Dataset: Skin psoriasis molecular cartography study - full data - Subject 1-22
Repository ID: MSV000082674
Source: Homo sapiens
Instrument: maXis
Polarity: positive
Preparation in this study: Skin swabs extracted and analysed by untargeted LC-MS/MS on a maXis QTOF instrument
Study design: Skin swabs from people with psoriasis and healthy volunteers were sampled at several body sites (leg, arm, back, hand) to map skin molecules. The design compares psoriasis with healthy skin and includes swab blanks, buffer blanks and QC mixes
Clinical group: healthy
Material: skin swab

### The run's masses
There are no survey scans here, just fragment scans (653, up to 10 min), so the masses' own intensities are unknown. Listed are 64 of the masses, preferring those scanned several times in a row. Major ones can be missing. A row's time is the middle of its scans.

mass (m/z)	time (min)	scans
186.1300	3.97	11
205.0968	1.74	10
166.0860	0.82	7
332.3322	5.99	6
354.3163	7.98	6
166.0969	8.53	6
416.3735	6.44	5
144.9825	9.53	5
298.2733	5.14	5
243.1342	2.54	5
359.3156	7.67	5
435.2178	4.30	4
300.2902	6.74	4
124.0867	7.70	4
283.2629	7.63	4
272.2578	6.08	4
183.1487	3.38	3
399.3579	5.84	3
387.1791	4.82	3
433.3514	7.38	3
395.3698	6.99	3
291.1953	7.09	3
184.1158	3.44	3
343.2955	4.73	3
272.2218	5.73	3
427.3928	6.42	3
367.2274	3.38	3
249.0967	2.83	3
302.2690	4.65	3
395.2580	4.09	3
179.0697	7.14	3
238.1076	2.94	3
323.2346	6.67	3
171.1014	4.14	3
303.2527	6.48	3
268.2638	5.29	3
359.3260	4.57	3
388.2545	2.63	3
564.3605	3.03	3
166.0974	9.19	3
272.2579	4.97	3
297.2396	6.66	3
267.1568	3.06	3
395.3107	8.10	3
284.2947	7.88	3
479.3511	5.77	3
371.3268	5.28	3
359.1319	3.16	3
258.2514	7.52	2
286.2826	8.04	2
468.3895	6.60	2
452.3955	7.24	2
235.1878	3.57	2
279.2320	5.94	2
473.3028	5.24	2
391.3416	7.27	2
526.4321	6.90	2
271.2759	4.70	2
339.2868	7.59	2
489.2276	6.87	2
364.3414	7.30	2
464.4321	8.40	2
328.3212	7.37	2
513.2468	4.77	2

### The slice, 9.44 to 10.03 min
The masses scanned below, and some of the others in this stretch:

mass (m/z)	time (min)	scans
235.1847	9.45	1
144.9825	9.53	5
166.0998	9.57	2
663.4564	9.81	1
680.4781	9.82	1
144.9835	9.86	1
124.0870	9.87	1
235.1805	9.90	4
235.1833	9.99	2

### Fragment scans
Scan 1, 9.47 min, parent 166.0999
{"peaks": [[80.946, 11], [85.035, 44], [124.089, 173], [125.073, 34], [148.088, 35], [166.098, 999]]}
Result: Precursor loses H2O to 148.088, C2H2O to 124.089.

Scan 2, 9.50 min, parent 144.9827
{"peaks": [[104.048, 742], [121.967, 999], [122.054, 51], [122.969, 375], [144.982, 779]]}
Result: Ion formula probably C5H2N2NaS+. Much of the strong signal is not assigned to this ion.

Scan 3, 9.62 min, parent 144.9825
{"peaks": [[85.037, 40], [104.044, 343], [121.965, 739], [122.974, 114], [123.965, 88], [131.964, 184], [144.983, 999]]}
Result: Ion formula probably C2H7ClO3P+. This scan alone may not settle the call. Much of the strong signal is not assigned to this ion.

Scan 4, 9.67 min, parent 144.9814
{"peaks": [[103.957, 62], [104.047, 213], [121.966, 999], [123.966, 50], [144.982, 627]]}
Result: Ion C2H7ClO3P+, likely [M+H]+ of C2H6ClO3P; structure open. Much of the strong signal is not assigned to this ion.

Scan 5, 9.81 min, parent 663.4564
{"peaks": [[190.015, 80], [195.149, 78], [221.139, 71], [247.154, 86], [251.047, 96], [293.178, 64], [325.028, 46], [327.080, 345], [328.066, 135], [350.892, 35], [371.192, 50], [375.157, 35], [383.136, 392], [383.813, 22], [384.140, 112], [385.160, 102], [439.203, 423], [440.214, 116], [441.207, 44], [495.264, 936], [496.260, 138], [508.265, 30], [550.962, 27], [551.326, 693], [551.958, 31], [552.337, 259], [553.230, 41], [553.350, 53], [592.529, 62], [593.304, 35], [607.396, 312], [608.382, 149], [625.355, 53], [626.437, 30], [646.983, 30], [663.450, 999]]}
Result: [M+H]+ of C42H63O4P, probably Tris(2,4-di-tert-butylphenyl)phosphate, CC(C)(C)c1ccc(OP(=O)(Oc2ccc(C(C)(C)C)cc2C(C)(C)C)Oc2ccc(C(C)(C)C)cc2C(C)(C)C)c(C(C)(C)C)c1. Confidence 0.79.
Fragment ions: 251.047: C12H12O4P+; 439.203: C26H32O4P+; 440.214: C26H33O4P+•; 495.264: C30H40O4P+; 551.326: C34H48O4P+; 552.337: C34H49O4P+•; 663.450: precursor
Possible structures for C42H63O4P [M+H]+ (probability): 79% Tris(2,4-di-tert-butylphenyl)phosphate, CC(C)(C)c1ccc(OP(=O)(Oc2ccc(C(C)(C)C)cc2C(C)(C)C)Oc2ccc(C(C)(C)C)cc2C(C)(C)C)c(C(C)(C)C)c1; 21% none of these

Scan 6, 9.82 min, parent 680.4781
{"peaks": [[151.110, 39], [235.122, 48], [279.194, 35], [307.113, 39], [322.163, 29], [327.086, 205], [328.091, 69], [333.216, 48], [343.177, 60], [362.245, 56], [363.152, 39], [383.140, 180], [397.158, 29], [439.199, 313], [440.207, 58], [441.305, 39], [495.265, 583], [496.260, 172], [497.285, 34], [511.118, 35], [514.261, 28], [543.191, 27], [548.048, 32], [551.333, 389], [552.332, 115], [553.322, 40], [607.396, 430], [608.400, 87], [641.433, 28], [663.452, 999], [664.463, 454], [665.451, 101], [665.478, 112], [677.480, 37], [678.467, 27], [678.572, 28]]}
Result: Appears at about the same time as scan 5, and the two masses fit one molecule, C42H63O4P, as [M+H]+ there and [M+NH4]+ here. [M+NH4]+ of C42H63O4P, probably Tris(2,4-di-tert-butylphenyl)phosphate, CC(C)(C)c1ccc(OP(=O)(Oc2ccc(C(C)(C)C)cc2C(C)(C)C)Oc2ccc(C(C)(C)C)cc2C(C)(C)C)c(C(C)(C)C)c1. Confidence 0.75.
Fragment ions: 383.140: C22H24O4P+; 495.265: C30H40O4P+; 496.260: C29H39NO4P+; 552.332: C34H49O4P+•; 663.452: C42H64O4P+ loss of NH3; 664.463: C42H65O4P+•; 665.451: C41H64NO4P+•
Possible structures for C42H63O4P [M+NH4]+ (probability): 75% Tris(2,4-di-tert-butylphenyl)phosphate, CC(C)(C)c1ccc(OP(=O)(Oc2ccc(C(C)(C)C)cc2C(C)(C)C)Oc2ccc(C(C)(C)C)cc2C(C)(C)C)c(C(C)(C)C)c1; 25% none of these

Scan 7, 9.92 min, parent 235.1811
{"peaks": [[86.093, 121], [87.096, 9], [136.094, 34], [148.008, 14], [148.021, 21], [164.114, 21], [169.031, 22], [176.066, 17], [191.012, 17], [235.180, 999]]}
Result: Ion formula probably C14H23N2O+.

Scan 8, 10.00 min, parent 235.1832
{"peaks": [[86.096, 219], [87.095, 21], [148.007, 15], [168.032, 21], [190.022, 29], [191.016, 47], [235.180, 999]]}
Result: Ion formula probably C14H23N2O+. Confidence 0.69.
Fragment ions: 86.096: C5H12N+; 235.180: precursor

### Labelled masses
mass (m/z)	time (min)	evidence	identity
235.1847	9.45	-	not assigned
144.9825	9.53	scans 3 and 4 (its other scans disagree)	probably C2H6ClO3P [M+H]+ (the spectrum may be mixed)
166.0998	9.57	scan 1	not assigned
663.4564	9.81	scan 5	likely Tris(2,4-di-tert-butylphenyl)phosphate, C42H63O4P [M+H]+, usually a lab contaminant
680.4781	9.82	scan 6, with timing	probably [M+NH4]+ of the molecule that gives 663.4564 (likely Tris(2,4-di-tert-butylphenyl)phosphate), usually a lab contaminant
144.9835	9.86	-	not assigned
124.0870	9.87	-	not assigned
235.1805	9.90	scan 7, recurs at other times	tentatively C14H23N2O+ (perhaps background, or a peak's tail)
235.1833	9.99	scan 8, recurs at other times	tentatively C14H23N2O+ (perhaps background, or a peak's tail)

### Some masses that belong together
- At 9.81 min, 2 masses probably come from one molecule, likely Tris(2,4-di-tert-butylphenyl)phosphate (C42H63O4P), usually a lab contaminant: 663.4564 [M+H]+ and 680.4781 [M+NH4]+.